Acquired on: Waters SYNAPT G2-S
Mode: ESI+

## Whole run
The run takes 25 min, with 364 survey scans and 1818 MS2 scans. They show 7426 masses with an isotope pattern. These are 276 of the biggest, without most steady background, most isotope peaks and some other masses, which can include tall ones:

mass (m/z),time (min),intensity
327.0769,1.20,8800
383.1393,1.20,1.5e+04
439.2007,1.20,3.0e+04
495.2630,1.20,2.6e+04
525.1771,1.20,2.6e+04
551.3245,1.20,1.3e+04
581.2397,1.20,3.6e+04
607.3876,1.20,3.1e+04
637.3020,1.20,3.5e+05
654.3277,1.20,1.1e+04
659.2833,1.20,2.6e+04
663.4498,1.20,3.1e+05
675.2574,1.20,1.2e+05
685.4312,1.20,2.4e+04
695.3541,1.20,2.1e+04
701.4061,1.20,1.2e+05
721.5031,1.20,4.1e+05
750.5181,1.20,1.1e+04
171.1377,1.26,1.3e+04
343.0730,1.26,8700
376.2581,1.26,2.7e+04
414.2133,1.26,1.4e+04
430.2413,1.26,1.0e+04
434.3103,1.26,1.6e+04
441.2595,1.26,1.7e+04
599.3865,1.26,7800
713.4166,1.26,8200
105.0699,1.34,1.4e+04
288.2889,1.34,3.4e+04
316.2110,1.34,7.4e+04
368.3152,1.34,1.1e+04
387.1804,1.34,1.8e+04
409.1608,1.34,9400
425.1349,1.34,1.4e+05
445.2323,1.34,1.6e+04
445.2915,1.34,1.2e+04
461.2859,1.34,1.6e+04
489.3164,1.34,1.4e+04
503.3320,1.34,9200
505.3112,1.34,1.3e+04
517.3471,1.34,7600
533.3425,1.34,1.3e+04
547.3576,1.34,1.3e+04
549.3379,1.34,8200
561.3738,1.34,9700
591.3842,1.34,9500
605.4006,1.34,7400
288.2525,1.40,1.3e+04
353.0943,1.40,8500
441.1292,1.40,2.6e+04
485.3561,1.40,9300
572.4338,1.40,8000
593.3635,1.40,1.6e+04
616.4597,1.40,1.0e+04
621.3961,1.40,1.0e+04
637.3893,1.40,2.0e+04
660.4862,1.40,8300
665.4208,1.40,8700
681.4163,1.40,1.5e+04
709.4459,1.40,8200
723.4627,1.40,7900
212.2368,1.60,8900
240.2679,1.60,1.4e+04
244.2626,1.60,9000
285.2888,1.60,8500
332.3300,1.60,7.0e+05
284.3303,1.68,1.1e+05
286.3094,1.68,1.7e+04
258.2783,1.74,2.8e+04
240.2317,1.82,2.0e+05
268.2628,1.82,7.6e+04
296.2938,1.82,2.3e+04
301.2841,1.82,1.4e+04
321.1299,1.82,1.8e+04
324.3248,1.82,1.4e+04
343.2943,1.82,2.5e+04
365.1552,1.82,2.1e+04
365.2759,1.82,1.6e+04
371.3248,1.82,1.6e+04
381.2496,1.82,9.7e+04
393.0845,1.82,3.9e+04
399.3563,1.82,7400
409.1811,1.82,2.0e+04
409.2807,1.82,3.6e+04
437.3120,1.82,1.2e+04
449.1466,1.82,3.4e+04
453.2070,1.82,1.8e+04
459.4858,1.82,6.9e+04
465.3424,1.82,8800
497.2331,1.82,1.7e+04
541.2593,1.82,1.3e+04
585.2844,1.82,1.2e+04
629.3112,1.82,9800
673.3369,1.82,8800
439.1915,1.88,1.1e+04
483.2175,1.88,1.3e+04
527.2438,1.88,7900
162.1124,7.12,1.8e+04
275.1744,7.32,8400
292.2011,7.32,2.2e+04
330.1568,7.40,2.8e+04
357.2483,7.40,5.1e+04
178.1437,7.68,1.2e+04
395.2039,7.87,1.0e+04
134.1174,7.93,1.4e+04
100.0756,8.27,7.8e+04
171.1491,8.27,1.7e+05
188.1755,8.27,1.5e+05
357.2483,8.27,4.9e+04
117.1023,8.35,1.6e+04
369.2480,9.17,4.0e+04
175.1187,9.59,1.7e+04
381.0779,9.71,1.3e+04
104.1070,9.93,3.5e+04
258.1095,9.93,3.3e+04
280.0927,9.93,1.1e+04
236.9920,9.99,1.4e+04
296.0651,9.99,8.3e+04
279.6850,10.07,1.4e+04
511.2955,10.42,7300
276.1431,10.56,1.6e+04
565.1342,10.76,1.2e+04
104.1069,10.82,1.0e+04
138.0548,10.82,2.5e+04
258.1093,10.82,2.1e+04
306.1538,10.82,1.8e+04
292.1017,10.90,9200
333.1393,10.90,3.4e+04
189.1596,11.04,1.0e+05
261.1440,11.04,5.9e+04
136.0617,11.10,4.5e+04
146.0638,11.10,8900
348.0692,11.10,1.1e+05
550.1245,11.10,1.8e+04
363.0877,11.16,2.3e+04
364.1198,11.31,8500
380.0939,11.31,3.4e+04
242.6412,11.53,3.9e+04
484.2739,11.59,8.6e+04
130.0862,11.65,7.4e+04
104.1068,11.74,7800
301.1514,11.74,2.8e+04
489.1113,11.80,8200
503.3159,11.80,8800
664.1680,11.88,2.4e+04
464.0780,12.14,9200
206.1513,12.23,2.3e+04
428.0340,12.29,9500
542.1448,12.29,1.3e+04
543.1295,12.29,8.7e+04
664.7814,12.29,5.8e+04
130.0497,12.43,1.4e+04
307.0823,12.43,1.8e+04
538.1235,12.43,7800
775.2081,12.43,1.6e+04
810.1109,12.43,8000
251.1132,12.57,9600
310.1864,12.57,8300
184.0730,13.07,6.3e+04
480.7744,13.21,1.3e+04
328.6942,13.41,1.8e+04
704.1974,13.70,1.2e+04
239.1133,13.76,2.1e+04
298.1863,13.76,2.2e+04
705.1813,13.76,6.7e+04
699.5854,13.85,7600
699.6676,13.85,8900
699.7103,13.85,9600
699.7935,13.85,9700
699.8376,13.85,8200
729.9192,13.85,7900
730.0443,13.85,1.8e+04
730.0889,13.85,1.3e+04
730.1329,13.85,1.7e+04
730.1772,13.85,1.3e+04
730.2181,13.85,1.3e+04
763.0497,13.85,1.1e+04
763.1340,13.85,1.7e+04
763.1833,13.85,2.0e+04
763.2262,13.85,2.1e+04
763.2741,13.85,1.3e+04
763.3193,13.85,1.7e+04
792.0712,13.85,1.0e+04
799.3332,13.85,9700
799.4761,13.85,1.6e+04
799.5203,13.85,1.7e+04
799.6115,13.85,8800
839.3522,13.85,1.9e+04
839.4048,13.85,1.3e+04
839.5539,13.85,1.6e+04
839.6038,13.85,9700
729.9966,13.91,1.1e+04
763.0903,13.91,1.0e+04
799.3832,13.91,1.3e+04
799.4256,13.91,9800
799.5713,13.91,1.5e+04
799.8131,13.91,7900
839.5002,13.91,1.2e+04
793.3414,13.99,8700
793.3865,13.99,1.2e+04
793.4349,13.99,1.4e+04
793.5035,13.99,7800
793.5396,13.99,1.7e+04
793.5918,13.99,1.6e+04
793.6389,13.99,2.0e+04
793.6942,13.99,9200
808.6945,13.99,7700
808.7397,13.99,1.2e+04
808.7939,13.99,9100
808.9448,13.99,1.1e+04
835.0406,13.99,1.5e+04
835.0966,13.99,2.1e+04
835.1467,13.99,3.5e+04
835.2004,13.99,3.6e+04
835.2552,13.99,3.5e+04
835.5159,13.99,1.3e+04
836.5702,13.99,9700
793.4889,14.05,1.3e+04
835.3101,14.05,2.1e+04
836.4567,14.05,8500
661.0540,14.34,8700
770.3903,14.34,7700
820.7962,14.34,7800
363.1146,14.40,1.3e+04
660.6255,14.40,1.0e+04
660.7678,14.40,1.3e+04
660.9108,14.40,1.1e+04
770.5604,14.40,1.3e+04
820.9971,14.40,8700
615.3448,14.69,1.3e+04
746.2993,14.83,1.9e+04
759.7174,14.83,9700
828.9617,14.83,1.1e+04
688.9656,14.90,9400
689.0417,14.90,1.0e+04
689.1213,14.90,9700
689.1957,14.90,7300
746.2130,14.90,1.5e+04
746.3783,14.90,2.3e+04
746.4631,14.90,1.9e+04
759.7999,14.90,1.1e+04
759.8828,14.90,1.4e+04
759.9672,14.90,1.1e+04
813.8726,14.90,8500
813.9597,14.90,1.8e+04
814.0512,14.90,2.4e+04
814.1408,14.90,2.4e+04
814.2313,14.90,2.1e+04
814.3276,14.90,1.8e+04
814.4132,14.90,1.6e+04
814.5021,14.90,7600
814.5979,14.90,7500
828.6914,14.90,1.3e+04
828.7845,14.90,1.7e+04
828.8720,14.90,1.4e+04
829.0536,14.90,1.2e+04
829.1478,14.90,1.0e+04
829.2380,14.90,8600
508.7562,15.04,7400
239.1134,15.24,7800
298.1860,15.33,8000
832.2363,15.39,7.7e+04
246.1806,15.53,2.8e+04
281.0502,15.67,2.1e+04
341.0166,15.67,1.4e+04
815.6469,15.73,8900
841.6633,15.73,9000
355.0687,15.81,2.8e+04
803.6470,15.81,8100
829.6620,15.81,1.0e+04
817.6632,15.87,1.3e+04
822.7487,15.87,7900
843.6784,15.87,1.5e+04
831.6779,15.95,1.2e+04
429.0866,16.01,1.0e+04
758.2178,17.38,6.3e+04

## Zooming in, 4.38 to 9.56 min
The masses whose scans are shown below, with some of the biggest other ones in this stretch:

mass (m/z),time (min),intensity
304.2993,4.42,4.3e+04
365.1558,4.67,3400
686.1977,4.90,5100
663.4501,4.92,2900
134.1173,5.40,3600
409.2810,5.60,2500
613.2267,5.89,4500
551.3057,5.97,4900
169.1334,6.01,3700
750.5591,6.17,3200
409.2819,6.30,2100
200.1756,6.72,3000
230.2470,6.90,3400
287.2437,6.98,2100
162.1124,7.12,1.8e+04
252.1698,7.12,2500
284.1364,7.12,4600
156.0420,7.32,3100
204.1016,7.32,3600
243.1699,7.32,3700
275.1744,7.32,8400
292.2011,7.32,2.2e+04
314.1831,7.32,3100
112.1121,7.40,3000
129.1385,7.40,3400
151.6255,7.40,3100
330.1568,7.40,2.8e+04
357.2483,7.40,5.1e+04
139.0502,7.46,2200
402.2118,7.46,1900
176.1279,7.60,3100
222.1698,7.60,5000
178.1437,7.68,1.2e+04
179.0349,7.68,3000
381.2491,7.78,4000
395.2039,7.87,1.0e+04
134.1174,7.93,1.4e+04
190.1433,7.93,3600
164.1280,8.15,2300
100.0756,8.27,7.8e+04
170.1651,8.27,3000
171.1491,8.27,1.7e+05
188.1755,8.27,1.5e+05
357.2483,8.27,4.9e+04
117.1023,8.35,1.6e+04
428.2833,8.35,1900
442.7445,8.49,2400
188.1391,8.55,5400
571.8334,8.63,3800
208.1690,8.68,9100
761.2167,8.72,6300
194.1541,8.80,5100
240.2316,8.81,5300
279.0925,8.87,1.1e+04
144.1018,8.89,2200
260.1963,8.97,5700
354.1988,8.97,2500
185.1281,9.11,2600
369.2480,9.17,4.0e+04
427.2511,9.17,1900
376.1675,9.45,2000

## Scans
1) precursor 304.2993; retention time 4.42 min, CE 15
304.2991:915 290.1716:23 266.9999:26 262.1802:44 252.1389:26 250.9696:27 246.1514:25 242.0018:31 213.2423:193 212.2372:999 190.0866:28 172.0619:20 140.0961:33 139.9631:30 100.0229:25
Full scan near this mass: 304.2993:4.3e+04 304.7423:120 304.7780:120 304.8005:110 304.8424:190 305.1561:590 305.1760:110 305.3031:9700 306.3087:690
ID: [M]+ of C21H38N: Benzododecinium, CCCCCCCCCCCC[N+](C)(C)Cc1ccccc1, or an isomer much like it. Estimated probability 0.94. Likely class: Benzene and substituted derivatives.
Assigned peaks:
  304.2991 precursor
  212.2372 C14H30N+ (C7H8 lost)

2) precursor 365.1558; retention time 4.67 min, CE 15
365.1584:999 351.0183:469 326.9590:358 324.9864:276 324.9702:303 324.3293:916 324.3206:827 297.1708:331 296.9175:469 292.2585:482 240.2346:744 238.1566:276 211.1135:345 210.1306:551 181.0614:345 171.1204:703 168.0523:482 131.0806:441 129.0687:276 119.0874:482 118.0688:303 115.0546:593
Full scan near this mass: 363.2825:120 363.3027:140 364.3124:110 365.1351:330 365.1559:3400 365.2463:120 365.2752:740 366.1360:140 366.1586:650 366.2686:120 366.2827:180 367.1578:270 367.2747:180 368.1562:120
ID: Low-mass fragments fit 115.0546 C9H7+. No formula scored well. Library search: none.

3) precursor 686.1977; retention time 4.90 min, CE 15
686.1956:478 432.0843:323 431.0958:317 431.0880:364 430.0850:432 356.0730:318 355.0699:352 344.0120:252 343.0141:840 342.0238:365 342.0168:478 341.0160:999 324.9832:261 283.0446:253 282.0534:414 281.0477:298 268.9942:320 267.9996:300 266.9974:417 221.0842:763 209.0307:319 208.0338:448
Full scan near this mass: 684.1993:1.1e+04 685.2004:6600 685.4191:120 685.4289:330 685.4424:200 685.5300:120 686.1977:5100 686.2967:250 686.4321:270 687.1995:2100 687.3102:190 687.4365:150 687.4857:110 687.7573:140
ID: No formula scored well. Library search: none.

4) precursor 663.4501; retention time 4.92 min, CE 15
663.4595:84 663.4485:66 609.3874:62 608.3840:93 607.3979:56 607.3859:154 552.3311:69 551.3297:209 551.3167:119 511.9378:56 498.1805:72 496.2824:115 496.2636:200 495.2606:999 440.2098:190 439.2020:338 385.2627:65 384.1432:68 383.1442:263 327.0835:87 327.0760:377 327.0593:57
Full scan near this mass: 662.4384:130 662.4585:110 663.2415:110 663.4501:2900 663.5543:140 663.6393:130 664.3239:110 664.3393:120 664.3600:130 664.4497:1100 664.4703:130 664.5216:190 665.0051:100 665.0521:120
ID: The ion is C42H64O4P+. This scan alone may not settle the call.

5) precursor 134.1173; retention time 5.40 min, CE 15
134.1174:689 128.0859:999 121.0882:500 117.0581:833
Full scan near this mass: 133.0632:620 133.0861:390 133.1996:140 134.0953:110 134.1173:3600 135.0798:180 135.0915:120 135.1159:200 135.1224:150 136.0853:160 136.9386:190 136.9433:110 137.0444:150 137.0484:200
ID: Tentative composition C6H16NO2+. Some main peaks are unassigned, so the spectrum may be mixed.

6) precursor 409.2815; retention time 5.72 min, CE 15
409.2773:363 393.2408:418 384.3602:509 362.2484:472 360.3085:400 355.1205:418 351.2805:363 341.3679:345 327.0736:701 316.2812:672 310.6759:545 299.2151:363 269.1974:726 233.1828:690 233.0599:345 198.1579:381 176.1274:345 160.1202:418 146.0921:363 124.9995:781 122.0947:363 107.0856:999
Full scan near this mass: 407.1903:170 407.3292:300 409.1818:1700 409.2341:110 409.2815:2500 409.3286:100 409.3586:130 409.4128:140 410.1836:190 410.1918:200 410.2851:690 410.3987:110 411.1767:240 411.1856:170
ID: Low-mass fragments fit 146.0921 C5H12N3O2+, 107.0856 C8H11+. No formula scored well. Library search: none. The spectrum may be mixed.

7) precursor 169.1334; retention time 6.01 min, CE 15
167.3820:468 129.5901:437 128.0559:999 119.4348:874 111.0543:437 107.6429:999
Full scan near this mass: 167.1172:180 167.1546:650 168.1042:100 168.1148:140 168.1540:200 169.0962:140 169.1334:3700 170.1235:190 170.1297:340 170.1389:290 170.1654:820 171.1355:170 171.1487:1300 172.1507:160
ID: Tentative composition C9H17N2O+. This scan alone may not settle the call. Some main peaks are unassigned, so the spectrum may be mixed.

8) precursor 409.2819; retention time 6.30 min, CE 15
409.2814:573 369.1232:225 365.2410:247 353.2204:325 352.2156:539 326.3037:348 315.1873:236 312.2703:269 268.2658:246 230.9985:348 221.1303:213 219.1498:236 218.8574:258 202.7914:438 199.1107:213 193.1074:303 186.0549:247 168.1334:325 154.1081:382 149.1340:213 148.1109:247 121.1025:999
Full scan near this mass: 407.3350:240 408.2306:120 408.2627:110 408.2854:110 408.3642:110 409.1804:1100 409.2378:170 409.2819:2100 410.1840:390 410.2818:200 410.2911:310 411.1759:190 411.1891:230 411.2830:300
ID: Precursor loses C4H8 to 353.2204. Low-mass fragments fit 154.1081 C6H12N5+. No formula scored well. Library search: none. The spectrum may be mixed.

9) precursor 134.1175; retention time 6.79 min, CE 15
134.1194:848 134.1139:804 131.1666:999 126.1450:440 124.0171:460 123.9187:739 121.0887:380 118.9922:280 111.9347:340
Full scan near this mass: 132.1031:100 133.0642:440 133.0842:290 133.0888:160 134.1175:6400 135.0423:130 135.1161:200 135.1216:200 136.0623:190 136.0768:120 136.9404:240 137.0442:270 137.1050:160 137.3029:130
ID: Tentative composition C6H16NO2+. This scan alone may not settle the call. Some main peaks are unassigned, so the spectrum may be mixed.

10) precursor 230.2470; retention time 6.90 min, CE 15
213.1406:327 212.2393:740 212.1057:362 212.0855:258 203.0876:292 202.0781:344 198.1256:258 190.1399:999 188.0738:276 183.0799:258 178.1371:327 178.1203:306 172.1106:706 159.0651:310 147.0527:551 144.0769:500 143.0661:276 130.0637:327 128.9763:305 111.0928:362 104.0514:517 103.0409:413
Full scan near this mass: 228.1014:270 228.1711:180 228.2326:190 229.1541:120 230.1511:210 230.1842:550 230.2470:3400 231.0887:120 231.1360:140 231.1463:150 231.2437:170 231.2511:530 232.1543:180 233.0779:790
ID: Tentative composition C14H32NO+. Some main peaks are unassigned, so the spectrum may be mixed.

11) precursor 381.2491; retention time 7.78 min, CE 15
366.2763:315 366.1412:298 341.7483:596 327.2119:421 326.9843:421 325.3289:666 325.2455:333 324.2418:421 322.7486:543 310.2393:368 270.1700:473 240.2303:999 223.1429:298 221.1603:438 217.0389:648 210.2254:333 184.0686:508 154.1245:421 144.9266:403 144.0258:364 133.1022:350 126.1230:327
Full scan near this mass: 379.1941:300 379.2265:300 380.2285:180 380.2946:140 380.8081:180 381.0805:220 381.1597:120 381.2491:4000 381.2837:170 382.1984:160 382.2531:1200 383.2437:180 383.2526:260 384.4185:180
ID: Precursor loses C2H8NO4P to 240.2303. No formula scored well. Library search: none.

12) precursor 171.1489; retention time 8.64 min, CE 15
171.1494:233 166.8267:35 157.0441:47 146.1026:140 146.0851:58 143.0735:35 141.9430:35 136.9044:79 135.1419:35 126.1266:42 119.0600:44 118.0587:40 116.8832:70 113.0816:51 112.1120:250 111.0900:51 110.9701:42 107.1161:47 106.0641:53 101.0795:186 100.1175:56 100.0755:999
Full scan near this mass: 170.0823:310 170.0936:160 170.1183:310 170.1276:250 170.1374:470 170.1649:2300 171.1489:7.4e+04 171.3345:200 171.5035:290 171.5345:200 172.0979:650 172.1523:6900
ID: Low-mass fragments fit 113.0816 C4H9N4+, 112.1120 C7H14N+, 100.0755 C5H10NO+. No formula scored well. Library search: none.

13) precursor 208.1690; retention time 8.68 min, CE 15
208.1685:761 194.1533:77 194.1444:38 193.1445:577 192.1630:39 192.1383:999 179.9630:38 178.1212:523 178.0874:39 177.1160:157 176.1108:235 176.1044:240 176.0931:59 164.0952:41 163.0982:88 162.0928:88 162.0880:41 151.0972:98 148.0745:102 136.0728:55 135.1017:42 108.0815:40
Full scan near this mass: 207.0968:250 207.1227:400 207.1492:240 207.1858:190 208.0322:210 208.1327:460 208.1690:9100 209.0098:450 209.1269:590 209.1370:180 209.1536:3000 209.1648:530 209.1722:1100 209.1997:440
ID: Tentative composition C13H22NO+. This scan alone may not settle the call.

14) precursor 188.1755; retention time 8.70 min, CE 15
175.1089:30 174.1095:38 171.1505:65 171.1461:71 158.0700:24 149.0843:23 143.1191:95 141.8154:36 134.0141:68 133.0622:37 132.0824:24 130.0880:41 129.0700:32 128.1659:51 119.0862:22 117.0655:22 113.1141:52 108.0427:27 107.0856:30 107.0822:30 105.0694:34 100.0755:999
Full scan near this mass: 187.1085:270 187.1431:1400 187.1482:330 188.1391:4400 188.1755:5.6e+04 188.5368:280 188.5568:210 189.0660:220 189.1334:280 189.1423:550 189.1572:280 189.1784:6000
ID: Ion C9H22N3O+, likely [M+H]+ of C9H21N3O; structure open. This scan alone may not settle the call. Estimated probability 0.79.
Assigned peaks:
  100.0755 C5H10NO+ (C4H12N2 lost)

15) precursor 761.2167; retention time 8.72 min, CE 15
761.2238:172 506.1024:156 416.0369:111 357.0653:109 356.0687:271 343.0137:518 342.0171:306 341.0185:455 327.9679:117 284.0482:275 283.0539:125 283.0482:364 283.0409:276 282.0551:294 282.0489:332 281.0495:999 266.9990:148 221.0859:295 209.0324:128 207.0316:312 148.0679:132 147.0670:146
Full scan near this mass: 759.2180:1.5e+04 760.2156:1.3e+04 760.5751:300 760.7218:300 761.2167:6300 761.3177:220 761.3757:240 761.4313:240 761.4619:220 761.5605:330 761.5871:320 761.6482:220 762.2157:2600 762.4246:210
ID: Likely siloxane background ion. Estimated probability 0.95. The spectrum may be mixed.

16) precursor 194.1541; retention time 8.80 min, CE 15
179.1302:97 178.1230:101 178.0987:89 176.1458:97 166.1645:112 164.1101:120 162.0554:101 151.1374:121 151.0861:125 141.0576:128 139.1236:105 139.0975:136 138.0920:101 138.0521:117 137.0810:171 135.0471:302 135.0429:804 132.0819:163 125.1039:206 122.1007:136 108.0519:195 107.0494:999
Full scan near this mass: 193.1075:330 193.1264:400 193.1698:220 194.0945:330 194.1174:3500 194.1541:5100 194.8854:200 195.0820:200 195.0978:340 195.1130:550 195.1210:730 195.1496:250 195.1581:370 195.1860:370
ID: Tentative composition C12H20NO+. This scan alone may not settle the call. Some main peaks are unassigned, so the spectrum may be mixed. The spectrum may be mixed.

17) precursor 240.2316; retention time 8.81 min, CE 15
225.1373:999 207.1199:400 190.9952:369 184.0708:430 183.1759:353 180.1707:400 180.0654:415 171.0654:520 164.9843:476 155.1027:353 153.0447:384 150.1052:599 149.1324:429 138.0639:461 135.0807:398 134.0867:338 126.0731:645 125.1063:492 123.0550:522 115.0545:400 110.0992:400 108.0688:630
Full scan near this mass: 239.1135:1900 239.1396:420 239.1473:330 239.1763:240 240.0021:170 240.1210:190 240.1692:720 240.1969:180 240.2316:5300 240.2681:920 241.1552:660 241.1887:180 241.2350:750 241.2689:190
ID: No formula scored well. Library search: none.

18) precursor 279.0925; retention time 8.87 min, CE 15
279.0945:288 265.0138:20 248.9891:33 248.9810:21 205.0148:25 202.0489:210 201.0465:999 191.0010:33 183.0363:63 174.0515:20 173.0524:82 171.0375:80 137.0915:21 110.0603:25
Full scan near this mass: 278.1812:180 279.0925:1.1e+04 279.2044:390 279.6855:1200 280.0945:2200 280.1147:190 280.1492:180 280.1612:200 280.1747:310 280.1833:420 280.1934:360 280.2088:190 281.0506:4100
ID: Tentatively Triphenylphosphine oxide, O=P(c1ccccc1)(c1ccccc1)c1ccccc1 (C18H15OP, [M+H]+). This scan alone may not settle the call. Estimated probability 0.69.
Structure candidates for C18H15OP [M+H]+, most likely first:
  Triphenylphosphine oxide, O=P(c1ccccc1)(c1ccccc1)c1ccccc1 (0.69)
  none of these (0.31)
Assigned peaks:
  279.0945 precursor
  201.0465 C12H10OP+ (C6H6 lost)

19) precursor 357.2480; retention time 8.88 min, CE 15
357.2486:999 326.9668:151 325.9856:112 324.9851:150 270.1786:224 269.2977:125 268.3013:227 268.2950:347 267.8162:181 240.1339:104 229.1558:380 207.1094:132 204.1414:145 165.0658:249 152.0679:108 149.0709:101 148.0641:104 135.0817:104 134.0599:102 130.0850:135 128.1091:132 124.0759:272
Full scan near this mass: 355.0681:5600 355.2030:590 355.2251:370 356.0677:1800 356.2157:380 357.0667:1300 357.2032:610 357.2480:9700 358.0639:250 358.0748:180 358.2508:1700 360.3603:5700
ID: Low-mass fragments fit 124.0759 C7H10NO+. No formula scored well. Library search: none.

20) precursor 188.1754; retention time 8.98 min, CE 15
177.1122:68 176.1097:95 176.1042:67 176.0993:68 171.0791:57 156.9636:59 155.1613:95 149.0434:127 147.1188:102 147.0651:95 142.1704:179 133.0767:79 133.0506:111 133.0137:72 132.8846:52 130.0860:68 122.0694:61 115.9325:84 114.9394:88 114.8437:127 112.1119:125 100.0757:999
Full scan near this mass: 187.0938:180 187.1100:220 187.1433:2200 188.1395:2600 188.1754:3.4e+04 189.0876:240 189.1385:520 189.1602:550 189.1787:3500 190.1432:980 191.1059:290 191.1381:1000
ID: Tentative composition C9H22N3O+. Estimated probability 0.66.
Structure candidates for C9H21N3O [M+H]+, most likely first:
  N1-Acetylspermidine, CC(=O)NCCCNCCCCN (0.09)
  N8-Acetylspermidine, CC(=O)NCCCCNCCCN (0.04)
  none of these (0.87)
Assigned peaks:
  112.1119 C7H14N+ (C2H8N2O lost)
  100.0757 C5H10NO+ (C4H12N2 lost)

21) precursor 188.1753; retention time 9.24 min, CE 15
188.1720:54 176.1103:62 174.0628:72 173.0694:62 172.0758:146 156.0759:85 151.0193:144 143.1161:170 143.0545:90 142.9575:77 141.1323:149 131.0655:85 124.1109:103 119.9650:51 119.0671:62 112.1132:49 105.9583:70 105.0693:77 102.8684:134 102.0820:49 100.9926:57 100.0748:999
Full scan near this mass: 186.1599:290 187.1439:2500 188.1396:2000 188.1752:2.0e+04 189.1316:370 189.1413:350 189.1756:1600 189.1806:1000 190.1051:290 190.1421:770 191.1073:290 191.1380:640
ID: Tentative composition C9H22N3O+. Estimated probability 0.66.
Structure candidates for C9H21N3O [M+H]+, most likely first:
  N8-Acetylspermidine, CC(=O)NCCCCNCCCN (0.07)
  N1-Acetylspermidine, CC(=O)NCCCNCCCCN (0.04)
  none of these (0.89)
Assigned peaks:
  100.0748 C5H10NO+ (C4H12N2 lost)

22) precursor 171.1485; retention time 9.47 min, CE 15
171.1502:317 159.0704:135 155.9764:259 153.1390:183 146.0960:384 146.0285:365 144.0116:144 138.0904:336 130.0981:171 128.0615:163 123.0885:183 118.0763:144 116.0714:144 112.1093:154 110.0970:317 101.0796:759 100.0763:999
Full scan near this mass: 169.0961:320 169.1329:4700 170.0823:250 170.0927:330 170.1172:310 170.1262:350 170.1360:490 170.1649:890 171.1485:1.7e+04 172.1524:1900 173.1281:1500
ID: This mass peaks at the same time as that of scan 14, and together they fit one molecule, C9H21N3O, as [M+H]+ there and [M+H-NH3]+ here. Without that clue: Precursor loses H2O to 153.1390. Low-mass fragments fit 153.1390 C9H17N2+, 110.0970 C7H12N+. No formula scored well. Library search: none.

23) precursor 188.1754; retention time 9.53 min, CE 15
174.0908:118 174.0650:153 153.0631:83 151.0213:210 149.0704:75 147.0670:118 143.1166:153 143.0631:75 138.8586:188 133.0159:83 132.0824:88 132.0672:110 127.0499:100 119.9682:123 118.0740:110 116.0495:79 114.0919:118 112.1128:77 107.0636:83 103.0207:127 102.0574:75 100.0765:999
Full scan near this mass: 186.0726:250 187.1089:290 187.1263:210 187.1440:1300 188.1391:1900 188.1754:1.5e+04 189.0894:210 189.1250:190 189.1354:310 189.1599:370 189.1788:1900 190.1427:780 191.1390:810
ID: Low-mass fragments fit 114.0919 C6H12NO+. No formula scored well. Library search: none.

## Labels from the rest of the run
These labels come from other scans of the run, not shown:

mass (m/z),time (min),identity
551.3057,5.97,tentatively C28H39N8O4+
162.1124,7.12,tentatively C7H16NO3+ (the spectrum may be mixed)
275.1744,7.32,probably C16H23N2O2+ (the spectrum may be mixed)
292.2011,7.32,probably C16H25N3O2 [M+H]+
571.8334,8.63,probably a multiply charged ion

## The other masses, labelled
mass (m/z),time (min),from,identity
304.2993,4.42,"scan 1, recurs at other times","Benzododecinium or an isomer, C21H38N [M]+, usually a lab contaminant (perhaps background, or a peak's tail)"
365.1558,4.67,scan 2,unknown
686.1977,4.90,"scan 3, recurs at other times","unknown (perhaps background, or a peak's tail)"
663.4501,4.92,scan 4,probably C42H64O4P+
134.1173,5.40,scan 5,tentatively C6H16NO2+ (the spectrum may be mixed)
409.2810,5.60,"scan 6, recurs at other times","unknown (perhaps background, or a peak's tail)"
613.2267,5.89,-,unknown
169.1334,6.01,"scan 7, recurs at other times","tentatively C9H17N2O+ (the spectrum may be mixed) (perhaps background, or a peak's tail)"
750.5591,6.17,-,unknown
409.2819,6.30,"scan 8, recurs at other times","unknown (perhaps background, or a peak's tail)"
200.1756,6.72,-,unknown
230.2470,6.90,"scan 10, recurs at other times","tentatively C14H32NO+ (the spectrum may be mixed) (perhaps background, or a peak's tail)"
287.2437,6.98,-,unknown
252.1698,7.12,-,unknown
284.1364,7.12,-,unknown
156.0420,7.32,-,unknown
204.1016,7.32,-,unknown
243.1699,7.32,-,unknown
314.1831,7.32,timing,probably [M+Na]+ of the molecule that gives 292.2011 (C16H25N3O2)
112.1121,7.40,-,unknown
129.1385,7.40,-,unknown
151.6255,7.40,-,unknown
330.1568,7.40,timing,probably [M+K]+ of the molecule that gives 292.2011 (C16H25N3O2)
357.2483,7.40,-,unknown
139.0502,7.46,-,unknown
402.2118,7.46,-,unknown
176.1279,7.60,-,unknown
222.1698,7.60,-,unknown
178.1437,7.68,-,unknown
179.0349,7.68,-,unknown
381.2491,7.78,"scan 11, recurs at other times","unknown (perhaps background, or a peak's tail)"
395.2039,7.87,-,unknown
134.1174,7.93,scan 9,tentatively C6H16NO2+ (the spectrum may be mixed)
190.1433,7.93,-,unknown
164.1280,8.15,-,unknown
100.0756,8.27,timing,probably an in-source fragment of the molecule that gives 188.1755 (C9H21N3O)
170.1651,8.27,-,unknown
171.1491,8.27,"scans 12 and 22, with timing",probably [M+H-NH3]+ of the molecule that gives 188.1755 (C9H21N3O)
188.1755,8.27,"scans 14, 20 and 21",probably C9H21N3O [M+H]+
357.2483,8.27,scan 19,unknown
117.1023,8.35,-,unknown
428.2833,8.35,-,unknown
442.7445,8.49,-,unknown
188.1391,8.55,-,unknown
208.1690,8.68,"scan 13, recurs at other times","tentatively C13H22NO+ (perhaps background, or a peak's tail)"
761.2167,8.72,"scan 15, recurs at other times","probably a siloxane background ion (perhaps background, or a peak's tail)"
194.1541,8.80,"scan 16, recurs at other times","tentatively C12H20NO+ (the spectrum may be mixed) (perhaps background, or a peak's tail)"
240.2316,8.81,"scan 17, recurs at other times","unknown (perhaps background, or a peak's tail)"
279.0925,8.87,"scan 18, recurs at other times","tentatively Triphenylphosphine oxide, C18H15OP [M+H]+, usually a lab contaminant (perhaps background, or a peak's tail)"
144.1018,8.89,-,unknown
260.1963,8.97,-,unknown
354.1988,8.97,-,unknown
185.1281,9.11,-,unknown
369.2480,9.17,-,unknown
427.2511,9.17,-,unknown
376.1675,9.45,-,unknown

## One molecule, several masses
- At 7.32 min, 3 masses probably come from one molecule, C16H25N3O2: 292.2011 [M+H]+, 314.1831 [M+Na]+ and 330.1568 [M+K]+.
- At 8.27 min, 3 masses probably come from one molecule, C9H21N3O: 188.1755 [M+H]+, 171.1491 [M+H-NH3]+ and 100.0756 fragment.